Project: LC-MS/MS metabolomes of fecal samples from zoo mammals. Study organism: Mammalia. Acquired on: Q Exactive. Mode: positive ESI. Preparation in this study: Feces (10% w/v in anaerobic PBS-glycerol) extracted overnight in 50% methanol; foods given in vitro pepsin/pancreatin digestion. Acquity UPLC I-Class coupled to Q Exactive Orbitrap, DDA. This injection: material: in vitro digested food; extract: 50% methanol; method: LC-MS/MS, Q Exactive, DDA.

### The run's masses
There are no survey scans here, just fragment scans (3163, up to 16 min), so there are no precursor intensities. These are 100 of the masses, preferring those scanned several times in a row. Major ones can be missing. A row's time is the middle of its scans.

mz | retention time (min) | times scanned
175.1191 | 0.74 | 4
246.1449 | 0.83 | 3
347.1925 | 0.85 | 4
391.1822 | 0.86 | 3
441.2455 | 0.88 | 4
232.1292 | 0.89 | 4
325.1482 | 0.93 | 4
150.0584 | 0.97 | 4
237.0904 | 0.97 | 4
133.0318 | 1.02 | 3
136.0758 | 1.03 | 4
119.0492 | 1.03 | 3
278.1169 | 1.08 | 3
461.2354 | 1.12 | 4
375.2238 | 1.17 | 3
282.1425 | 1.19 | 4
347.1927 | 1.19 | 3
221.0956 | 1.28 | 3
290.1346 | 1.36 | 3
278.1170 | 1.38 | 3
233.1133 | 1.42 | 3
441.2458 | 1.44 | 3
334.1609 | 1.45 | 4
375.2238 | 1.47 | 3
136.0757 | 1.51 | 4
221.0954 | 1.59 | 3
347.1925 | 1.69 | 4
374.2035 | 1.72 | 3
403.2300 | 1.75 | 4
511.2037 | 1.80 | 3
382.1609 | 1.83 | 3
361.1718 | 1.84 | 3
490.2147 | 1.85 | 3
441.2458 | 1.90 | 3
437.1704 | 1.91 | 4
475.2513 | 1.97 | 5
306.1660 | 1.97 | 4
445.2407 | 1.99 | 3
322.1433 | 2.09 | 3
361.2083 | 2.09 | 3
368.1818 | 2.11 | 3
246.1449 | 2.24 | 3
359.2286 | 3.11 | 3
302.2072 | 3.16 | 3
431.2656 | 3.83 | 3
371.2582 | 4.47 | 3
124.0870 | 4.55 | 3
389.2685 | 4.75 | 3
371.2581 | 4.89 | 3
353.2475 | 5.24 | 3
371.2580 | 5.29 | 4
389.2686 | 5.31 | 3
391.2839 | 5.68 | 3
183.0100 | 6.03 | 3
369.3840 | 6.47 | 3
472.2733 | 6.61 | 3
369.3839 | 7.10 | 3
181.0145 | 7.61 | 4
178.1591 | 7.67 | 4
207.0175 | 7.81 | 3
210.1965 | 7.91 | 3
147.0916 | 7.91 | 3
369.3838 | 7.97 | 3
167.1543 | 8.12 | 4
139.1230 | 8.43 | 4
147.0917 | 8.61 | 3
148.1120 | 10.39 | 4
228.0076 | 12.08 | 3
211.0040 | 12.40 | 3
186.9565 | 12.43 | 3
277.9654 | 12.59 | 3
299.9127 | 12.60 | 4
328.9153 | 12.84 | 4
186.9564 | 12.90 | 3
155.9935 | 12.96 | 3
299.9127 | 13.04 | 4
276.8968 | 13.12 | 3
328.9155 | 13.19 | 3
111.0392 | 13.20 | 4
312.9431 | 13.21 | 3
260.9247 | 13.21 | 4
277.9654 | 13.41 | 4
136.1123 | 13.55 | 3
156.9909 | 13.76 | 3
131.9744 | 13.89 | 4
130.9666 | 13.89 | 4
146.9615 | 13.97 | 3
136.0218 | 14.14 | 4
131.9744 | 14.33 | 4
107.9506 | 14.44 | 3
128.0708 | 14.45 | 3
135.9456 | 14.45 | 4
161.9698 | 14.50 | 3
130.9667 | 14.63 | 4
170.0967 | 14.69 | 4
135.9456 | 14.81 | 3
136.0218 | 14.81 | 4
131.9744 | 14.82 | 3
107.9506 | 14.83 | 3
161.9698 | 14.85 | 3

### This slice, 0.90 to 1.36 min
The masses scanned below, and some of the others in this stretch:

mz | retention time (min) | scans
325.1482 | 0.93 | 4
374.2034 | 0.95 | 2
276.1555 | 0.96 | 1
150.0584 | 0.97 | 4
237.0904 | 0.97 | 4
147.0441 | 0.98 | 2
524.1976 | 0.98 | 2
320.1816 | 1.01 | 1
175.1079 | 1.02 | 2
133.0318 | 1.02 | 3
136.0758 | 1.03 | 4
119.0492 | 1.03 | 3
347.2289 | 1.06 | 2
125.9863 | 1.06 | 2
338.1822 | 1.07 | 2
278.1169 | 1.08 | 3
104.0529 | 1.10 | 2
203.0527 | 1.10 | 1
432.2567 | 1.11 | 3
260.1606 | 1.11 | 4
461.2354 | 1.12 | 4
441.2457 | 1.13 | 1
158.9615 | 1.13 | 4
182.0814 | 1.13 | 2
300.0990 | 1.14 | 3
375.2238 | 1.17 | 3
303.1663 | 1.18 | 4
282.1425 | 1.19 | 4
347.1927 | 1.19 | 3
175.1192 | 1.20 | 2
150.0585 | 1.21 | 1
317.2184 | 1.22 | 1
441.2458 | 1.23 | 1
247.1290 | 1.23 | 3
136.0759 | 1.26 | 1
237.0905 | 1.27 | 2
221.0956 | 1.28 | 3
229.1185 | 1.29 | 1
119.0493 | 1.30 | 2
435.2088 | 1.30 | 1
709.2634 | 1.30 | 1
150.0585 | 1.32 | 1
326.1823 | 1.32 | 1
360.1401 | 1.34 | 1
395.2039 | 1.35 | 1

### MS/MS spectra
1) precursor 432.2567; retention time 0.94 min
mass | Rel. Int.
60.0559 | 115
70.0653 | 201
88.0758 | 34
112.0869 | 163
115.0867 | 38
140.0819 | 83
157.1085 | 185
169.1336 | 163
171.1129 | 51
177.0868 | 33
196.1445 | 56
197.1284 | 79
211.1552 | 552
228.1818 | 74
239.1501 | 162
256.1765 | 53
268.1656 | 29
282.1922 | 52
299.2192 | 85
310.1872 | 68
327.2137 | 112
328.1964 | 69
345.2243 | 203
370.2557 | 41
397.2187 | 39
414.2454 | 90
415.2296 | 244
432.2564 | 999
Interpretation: Likely formula C17H33N7O6 ([M+H]+, ion C17H34N7O6+). Estimated probability 0.99.
Chance of each structure for C17H33N7O6 [M+H]+:
CC(NC(=O)C(NC(=O)C(N)CCCNC(=N)N)C(C)C)C(=O)NC(CO)C(=O)O (in silico) (0.12)
none of these (0.88)
Peak formulas, by exact mass:
70.0653: C4H8N+
88.0758: C4H10NO+
112.0869: C5H10N3+
115.0867: C5H11N2O+
140.0819: C6H10N3O+
157.1085: C6H13N4O+
169.1336: C9H17N2O+
171.1129: C8H15N2O2+
177.0868: C6H13N2O4+
196.1445: C10H18N3O+
197.1284: C10H17N2O2+
211.1552: C10H19N4O+
228.1818: C10H22N5O+
239.1501: C11H19N4O2+
256.1765: C11H22N5O2+
268.1656: C13H22N3O3+
282.1922: C13H24N5O2+
299.2192: C13H27N6O2+
310.1872: C14H24N5O3+
327.2137: C14H27N6O3+
345.2243: C14H29N6O4+ (loss of C3H5NO2)
370.2557: C16H32N7O3+ (loss of CH2O3)
397.2187: C17H29N6O5+ (loss of H2O + NH3)
414.2454: C17H32N7O5+ (loss of H2O)
415.2296: C17H31N6O6+ (loss of NH3)
432.2564: precursor

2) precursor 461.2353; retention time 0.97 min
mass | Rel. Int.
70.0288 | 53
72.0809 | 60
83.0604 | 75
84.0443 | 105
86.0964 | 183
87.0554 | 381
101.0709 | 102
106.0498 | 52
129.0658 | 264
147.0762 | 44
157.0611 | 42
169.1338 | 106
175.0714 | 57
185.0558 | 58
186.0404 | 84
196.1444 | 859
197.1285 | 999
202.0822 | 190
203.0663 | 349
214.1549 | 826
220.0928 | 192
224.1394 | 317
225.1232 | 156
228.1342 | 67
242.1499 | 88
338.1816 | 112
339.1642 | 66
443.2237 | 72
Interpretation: Likely formula C18H32N6O8 ([M+H]+, ion C18H33N6O8+). Estimated probability 1.00. Class: Polypeptides.
Peak formulas, by exact mass:
70.0288: C3H4NO+
72.0809: C4H10N+
83.0604: C4H7N2+
84.0443: C4H6NO+
86.0964: C5H12N+
87.0554: C3H7N2O+
101.0709: C4H9N2O+
106.0498: C3H8NO3+
129.0658: C5H9N2O2+
147.0762: C5H11N2O3+
157.0611: C6H9N2O3+
169.1338: C9H17N2O+
175.0714: C6H11N2O4+
185.0558: C7H9N2O4+
196.1444: C10H18N3O+
197.1285: C10H17N2O2+
202.0822: C7H12N3O4+
203.0663: C7H11N2O5+
214.1549: C10H20N3O2+
220.0928: C7H14N3O5+
224.1394: C11H18N3O2+
225.1232: C11H17N2O3+
228.1342: C10H18N3O3+
242.1499: C11H20N3O3+
443.2237: C18H31N6O7+ (loss of H2O)

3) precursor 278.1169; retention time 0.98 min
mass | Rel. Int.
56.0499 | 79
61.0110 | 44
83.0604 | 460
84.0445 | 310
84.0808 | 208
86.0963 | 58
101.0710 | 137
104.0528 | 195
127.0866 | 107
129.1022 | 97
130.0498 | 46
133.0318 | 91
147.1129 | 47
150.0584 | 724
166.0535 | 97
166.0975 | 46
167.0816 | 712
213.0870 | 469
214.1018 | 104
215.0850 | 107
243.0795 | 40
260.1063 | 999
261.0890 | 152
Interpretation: The ion is C10H20N3O4S+. Estimated probability 1.00. Class: Carboxylic acids and derivatives.
Peak formulas, by exact mass:
56.0499: C3H6N+
61.0110: C2H5S+
83.0604: C4H7N2+
84.0445: C4H6NO+
84.0808: C5H10N+
86.0963: C5H12N+
101.0710: C4H9N2O+
104.0528: C4H10NS+
127.0866: C6H11N2O+
129.1022: C6H13N2O+
130.0498: C5H8NO3+
133.0318: C5H9O2S+
147.1129: C6H15N2O2+
150.0584: C5H12NO2S+
166.0535: C5H12NO3S+
166.0975: C8H12N3O+
167.0816: C8H11N2O2+
213.0870: C9H13N2O4+
214.1018: C9H16N3OS+ (loss of CH2O2 + H2O)
215.0850: C9H15N2O2S+ (loss of CH5NO2)
243.0795: C10H15N2O3S+ (loss of H2O + NH3)
260.1063: C10H18N3O3S+ (loss of H2O)

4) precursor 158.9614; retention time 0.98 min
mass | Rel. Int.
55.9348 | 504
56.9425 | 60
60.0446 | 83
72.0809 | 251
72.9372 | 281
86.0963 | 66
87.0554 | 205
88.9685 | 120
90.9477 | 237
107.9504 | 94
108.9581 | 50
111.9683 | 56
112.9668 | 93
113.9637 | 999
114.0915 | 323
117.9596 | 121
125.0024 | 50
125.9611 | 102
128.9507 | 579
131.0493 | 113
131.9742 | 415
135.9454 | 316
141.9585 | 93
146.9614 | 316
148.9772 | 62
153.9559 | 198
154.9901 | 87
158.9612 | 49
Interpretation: Reads as salt cluster ion. Estimated probability 0.80.

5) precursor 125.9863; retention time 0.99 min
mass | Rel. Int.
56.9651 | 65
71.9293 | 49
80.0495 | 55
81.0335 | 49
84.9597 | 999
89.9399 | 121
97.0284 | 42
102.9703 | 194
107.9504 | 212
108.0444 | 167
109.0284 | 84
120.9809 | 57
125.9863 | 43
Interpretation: Reads as inorganic or metal-containing ion. Estimated probability 0.80.

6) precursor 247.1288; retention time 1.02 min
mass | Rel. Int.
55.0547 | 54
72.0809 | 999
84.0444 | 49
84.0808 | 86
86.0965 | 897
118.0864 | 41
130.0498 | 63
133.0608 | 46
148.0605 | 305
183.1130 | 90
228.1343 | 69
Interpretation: Level 3: C10H18N2O5 | [M+H]+ | Val-Glu or isomer | CC(C)C(N)C(=O)NC(CCC(=O)O)C(=O)O.
Peak formulas, by exact mass:
55.0547: C4H7+
72.0809: C4H10N+
84.0444: C4H6NO+
130.0498: C5H8NO3+
148.0605: C5H10NO4+ (loss of C5H9NO)

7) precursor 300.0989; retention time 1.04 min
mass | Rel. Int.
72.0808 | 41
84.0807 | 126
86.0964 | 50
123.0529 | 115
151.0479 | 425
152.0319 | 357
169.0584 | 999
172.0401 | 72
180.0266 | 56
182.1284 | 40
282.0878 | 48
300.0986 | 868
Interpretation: [M+Na]+ of C10H19N3O4S; probably H-Met-Gln-OH, CSCCC(N)C(=O)NC(CCC(N)=O)C(=O)O or a near isomer. Estimated probability 0.71. Class: Carboxylic acids and derivatives.
Peak formulas, by exact mass:
72.0808: C4H10N+
84.0807: C5H10N+
86.0964: C5H12N+
123.0529: C4H8N2NaO+
151.0479: C5H8N2NaO2+
152.0319: C5H7NNaO3+
169.0584: C5H10N2NaO3+
172.0401: C5H11NNaO2S+
180.0266: C6H7NNaO4+
182.1284: C9H16N3O+
282.0878: C10H17N3NaO3S+ (loss of H2O)
300.0986: precursor

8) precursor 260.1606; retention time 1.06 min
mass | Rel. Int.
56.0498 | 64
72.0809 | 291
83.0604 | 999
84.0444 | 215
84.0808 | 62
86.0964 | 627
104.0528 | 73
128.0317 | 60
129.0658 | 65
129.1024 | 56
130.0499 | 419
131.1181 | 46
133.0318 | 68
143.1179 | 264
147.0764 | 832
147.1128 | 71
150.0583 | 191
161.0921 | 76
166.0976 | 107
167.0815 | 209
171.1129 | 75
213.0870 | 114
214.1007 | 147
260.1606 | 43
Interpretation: Likely formula C11H21N3O4 ([M+H]+, ion C11H22N3O4+). Estimated probability 1.00.
Peak formulas, by exact mass:
56.0498: C3H6N+
72.0809: C4H10N+
83.0604: C4H7N2+
84.0444: C4H6NO+
84.0808: C5H10N+
86.0964: C5H12N+
129.0658: C5H9N2O2+
129.1024: C6H13N2O+
130.0499: C5H8NO3+
131.1181: C6H15N2O+
143.1179: C7H15N2O+
147.0764: C5H11N2O3+
147.1128: C6H15N2O2+
161.0921: C6H13N2O3+ (loss of C5H9NO)
166.0976: C8H12N3O+
167.0815: C8H11N2O2+
171.1129: C8H15N2O2+ (loss of C3H7NO2)
260.1606: precursor

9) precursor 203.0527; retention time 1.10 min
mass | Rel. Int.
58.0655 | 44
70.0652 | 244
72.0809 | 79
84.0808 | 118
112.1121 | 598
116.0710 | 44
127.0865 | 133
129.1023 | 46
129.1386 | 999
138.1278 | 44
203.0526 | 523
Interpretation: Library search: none. Formula: undetermined.

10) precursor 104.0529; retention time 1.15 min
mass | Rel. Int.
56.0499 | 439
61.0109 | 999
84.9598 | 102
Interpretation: The ion is C4H10NS+. Possibly formed in the source. Estimated probability 1.00.
Peak formulas, by exact mass:
56.0499: C3H6N+ (loss of CH4S)
61.0109: C2H5S+ (loss of C2H5N)

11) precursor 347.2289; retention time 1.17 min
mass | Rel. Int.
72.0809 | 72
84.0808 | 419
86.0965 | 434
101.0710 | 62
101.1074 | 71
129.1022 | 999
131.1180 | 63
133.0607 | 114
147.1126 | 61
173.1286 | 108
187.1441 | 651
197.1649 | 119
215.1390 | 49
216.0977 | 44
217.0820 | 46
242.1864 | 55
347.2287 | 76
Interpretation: Tentatively Leu-Lys-Ser, CC(C)CC(N)C(=O)NC(CCCCN)C(=O)NC(CO)C(=O)O or a related isomer (C15H30N4O5, [M+H]+). Estimated probability 0.51. Class: Polypeptides.
Peak formulas, by exact mass:
72.0809: C4H10N+
84.0808: C5H10N+
86.0965: C5H12N+
101.0710: C4H9N2O+
101.1074: C5H13N2+
129.1022: C6H13N2O+
131.1180: C6H15N2O+
133.0607: C4H9N2O3+
147.1126: C6H15N2O2+
173.1286: C8H17N2O2+
187.1441: C9H19N2O2+
197.1649: C11H21N2O+
215.1390: C10H19N2O3+
216.0977: C8H14N3O4+
217.0820: C8H13N2O5+
242.1864: C12H24N3O2+
347.2287: precursor

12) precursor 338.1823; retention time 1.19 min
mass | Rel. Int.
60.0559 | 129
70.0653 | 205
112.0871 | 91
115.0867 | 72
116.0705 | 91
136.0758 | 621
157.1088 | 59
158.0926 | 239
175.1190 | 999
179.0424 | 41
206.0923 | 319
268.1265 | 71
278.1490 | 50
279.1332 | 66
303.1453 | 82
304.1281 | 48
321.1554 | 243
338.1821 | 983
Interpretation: [M+H]+ of C15H23N5O4; probably Kyotorphin, N=C(N)NCCCC(NC(=O)C(N)Cc1ccc(O)cc1)C(=O)O or a near isomer. Estimated probability 0.80. Class: Carboxylic acids and derivatives.
Peak formulas, by exact mass:
70.0653: C4H8N+
112.0871: C5H10N3+
115.0867: C5H11N2O+
116.0705: C5H10NO2+
136.0758: C8H10NO+
157.1088: C6H13N4O+
158.0926: C6H12N3O2+
175.1190: C6H15N4O2+
206.0923: C10H12N3O2+
278.1490: C14H20N3O3+ (loss of CH4N2O)
279.1332: C14H19N2O4+ (loss of CH5N3)
303.1453: C15H19N4O3+ (loss of H2O + NH3)
321.1554: C15H21N4O4+ (loss of NH3)
338.1821: precursor

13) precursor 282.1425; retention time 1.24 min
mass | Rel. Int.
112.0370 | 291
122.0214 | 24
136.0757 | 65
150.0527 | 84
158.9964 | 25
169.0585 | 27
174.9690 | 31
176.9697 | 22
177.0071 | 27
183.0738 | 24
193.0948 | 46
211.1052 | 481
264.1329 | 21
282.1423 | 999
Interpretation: Likely formula C11H21N3O4 ([M+Na]+, ion C11H21N3NaO4+). Estimated probability 0.96.
Peak formulas, by exact mass:
112.0370: C3H7NNaO2+
122.0214: C4H5NNaO2+
136.0757: C8H10NO+
150.0527: C6H9NNaO2+
169.0585: C5H10N2NaO3+
183.0738: C6H12N2NaO3+ (loss of C5H9NO)
193.0948: C8H14N2NaO2+ (loss of C3H7NO2)
211.1052: C8H16N2NaO3+ (loss of C3H5NO)
282.1423: precursor

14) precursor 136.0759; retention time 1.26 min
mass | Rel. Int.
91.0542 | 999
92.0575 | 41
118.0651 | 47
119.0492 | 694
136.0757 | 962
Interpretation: The ion is C8H10NO+. Possibly formed in the source. Estimated probability 1.00.
Peak formulas, by exact mass:
91.0542: C7H7+ (loss of CH3NO)
118.0651: C8H8N+ (loss of H2O)
119.0492: C8H7O+ (loss of NH3)
136.0757: precursor

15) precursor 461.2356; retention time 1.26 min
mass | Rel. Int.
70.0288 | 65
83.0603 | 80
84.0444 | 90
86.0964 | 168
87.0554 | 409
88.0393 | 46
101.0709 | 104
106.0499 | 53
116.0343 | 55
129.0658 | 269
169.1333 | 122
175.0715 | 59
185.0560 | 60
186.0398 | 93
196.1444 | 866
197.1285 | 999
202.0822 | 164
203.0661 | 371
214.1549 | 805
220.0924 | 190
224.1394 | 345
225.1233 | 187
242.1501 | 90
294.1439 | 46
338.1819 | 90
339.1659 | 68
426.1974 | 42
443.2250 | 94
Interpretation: Likely formula C18H32N6O8 ([M+H]+, ion C18H33N6O8+). Estimated probability 1.00. Class: Polypeptides.
Peak formulas, by exact mass:
70.0288: C3H4NO+
83.0603: C4H7N2+
84.0444: C4H6NO+
86.0964: C5H12N+
87.0554: C3H7N2O+
88.0393: C3H6NO2+
101.0709: C4H9N2O+
106.0499: C3H8NO3+
116.0343: C4H6NO3+
129.0658: C5H9N2O2+
169.1333: C9H17N2O+
175.0715: C6H11N2O4+
186.0398: C7H8NO5+
196.1444: C10H18N3O+
197.1285: C10H17N2O2+
202.0822: C7H12N3O4+
203.0661: C7H11N2O5+
214.1549: C10H20N3O2+
220.0924: C7H14N3O5+
224.1394: C11H18N3O2+
225.1233: C11H17N2O3+
242.1501: C11H20N3O3+
339.1659: C15H23N4O5+
426.1974: C18H28N5O7+ (loss of H2O + NH3)
443.2250: C18H31N6O7+ (loss of H2O)

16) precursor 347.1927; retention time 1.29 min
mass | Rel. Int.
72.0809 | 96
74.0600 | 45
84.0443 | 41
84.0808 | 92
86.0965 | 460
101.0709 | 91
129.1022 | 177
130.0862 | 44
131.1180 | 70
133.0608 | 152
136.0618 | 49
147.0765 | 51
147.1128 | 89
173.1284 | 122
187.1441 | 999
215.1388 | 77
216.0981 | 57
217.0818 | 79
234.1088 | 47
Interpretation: Likely formula C14H26N4O6 ([M+H]+, ion C14H27N4O6+). Estimated probability 0.97. Class: Polypeptides.
Chance of each structure for C14H26N4O6 [M+H]+:
Thr-Leu-Asn, CC(C)CC(NC(=O)C(N)C(C)O)C(=O)NC(CC(N)=O)C(=O)O (0.12)
Thr-Ile-Asn, CCC(C)C(NC(=O)C(N)C(C)O)C(=O)NC(CC(N)=O)C(=O)O (0.03)
none of these (0.85)
Peak formulas, by exact mass:
72.0809: C4H10N+
74.0600: C3H8NO+
84.0443: C4H6NO+
84.0808: C5H10N+
86.0965: C5H12N+
101.0709: C4H9N2O+
129.1022: C6H13N2O+
130.0862: C6H12NO2+
131.1180: C6H15N2O+
133.0608: C4H9N2O3+
147.0765: C5H11N2O3+
147.1128: C6H15N2O2+
173.1284: C8H17N2O2+
187.1441: C9H19N2O2+
215.1388: C10H19N2O3+
216.0981: C8H14N3O4+
217.0818: C8H13N2O5+
234.1088: C8H16N3O5+

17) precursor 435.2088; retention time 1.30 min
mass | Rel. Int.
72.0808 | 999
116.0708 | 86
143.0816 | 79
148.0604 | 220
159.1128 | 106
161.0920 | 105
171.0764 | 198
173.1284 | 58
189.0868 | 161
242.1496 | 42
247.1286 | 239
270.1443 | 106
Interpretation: Ion formula probably C17H31N4O9+. Estimated probability 0.56.
Peak formulas, by exact mass:
72.0808: C4H10N+
116.0708: C5H10NO2+
143.0816: C6H11N2O2+
148.0604: C5H10NO4+
159.1128: C7H15N2O2+
161.0920: C6H13N2O3+
171.0764: C7H11N2O3+
173.1284: C8H17N2O2+
189.0868: C7H13N2O4+
242.1496: C11H20N3O3+
247.1286: C10H19N2O5+
270.1443: C12H20N3O4+

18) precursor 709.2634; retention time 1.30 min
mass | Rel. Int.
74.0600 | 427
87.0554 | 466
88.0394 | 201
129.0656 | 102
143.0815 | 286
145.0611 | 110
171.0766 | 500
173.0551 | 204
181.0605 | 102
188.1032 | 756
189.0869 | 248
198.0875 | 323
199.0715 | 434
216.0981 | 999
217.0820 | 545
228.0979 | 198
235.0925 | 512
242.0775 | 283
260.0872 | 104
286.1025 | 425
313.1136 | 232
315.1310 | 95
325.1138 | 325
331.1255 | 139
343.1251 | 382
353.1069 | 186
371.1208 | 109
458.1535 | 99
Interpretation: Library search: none. Formula: undetermined. Low-mass fragments fit 173.0551 C6H9N2O4+, 171.0766 C7H11N2O3+, 145.0611 C5H9N2O3+, 143.0815 C6H11N2O2+, 129.0656 C5H9N2O2+, 88.0394 C3H6NO2+, 87.0554 C3H7N2O+, 74.0600 C3H8NO+.

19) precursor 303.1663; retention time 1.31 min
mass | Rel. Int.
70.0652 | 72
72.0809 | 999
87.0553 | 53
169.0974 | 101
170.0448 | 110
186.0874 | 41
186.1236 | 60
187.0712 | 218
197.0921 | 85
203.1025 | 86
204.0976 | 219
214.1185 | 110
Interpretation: Likely formula C12H22N4O5 ([M+H]+, ion C12H23N4O5+). Estimated probability 1.00.
Chance of each structure for C12H22N4O5 [M+H]+:
Val-Asn-Ala, CC(NC(=O)C(CC(N)=O)NC(=O)C(N)C(C)C)C(=O)O (0.55)
none of these (0.45)
Peak formulas, by exact mass:
70.0652: C4H8N+
72.0809: C4H10N+
87.0553: C3H7N2O+
169.0974: C8H13N2O2+
170.0448: C7H8NO4+
186.0874: C7H12N3O3+
186.1236: C8H16N3O2+
187.0712: C7H11N2O4+
197.0921: C9H13N2O3+
203.1025: C8H15N2O4+
204.0976: C7H14N3O4+ (loss of C5H9NO)
214.1185: C9H16N3O3+ (loss of C3H7NO2)

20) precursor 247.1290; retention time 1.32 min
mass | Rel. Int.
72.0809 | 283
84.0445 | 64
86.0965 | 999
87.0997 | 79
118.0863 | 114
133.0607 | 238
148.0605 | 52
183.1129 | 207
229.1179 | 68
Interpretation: The ion is C10H19N2O5+. Estimated probability 1.00. Class: Carboxylic acids and derivatives.
Peak formulas, by exact mass:
72.0809: C4H10N+
84.0445: C4H6NO+
86.0965: C5H12N+
118.0863: C5H12NO2+
133.0607: C4H9N2O3+
148.0605: C5H10NO4+ (loss of C5H9NO)
183.1129: C9H15N2O2+ (loss of CH2O2 + H2O)
229.1179: C10H17N2O4+ (loss of H2O)

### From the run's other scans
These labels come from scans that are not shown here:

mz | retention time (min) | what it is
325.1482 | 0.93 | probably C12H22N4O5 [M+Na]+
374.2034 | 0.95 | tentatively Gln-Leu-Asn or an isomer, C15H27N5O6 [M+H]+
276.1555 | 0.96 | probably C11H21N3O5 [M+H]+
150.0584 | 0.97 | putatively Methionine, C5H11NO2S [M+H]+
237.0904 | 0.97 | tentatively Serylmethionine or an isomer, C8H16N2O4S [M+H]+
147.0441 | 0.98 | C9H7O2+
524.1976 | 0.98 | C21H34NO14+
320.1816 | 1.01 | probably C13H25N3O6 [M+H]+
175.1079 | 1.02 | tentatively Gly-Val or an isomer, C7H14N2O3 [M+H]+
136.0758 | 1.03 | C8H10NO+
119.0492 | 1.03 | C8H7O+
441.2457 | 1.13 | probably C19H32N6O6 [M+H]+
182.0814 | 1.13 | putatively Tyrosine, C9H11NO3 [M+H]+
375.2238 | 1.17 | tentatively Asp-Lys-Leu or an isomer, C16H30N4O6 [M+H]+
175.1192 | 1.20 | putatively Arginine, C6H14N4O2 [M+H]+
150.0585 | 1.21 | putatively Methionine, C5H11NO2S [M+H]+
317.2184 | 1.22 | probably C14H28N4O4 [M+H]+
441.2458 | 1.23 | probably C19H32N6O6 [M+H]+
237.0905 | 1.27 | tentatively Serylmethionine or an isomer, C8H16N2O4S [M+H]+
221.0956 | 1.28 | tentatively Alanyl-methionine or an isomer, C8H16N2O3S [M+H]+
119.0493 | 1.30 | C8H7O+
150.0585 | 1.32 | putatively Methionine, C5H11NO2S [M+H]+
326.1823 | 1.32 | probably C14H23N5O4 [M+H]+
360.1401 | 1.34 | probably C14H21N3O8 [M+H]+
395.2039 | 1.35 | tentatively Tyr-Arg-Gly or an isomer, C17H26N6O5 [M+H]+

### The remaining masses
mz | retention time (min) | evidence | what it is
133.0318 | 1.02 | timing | probably [M+H-NH3]+ of the molecule that gives 150.0584 (putatively Methionine)
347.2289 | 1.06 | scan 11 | tentatively Leu-Lys-Ser or an isomer, C15H30N4O5 [M+H]+
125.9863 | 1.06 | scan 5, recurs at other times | probably an inorganic or metal-containing ion (perhaps background, or a peak's tail)
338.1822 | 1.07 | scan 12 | likely Kyotorphin or an isomer, C15H23N5O4 [M+H]+
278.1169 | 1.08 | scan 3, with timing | probably [M+H]+ of the molecule that gives 300.0990 (likely H-Met-Gln-OH or an isomer)
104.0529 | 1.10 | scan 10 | C4H10NS+
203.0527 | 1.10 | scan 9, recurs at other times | unassigned (perhaps background, or a peak's tail)
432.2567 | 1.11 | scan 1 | probably C17H33N7O6 [M+H]+
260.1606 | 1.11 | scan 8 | probably C11H21N3O4 [M+H]+
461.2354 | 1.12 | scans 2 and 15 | probably C18H32N6O8 [M+H]+
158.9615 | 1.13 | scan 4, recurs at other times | probably a salt cluster ion (perhaps background, or a peak's tail)
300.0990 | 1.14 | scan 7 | likely H-Met-Gln-OH or an isomer, C10H19N3O4S [M+Na]+
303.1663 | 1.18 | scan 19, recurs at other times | probably C12H22N4O5 [M+H]+ (perhaps background, or a peak's tail)
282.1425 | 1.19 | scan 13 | probably C11H21N3O4 [M+Na]+
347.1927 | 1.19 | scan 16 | probably C14H26N4O6 [M+H]+
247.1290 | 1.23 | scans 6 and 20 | tentatively Val-Glu or an isomer, C10H18N2O5 [M+H]+
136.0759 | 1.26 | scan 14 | C8H10NO+
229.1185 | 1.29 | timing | probably [M+H-H2O]+ of the molecule that gives 247.1290 (tentatively Val-Glu or an isomer)
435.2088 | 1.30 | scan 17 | tentatively C17H31N4O9+
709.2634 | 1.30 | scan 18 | unassigned

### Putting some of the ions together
- At 0.97 min, 2 masses probably come from one molecule, putatively Methionine (C5H11NO2S): 150.0584 [M+H]+ and 133.0318 [M+H-NH3]+.
- At 1.14 min, 2 masses probably come from one molecule, likely H-Met-Gln-OH or an isomer (C10H19N3O4S): 300.0990 [M+Na]+ and 278.1169 [M+H]+.
- At 1.23 min, 2 masses probably come from one molecule, tentatively Val-Glu or an isomer (C10H18N2O5): 247.1290 [M+H]+ and 229.1185 [M+H-H2O]+.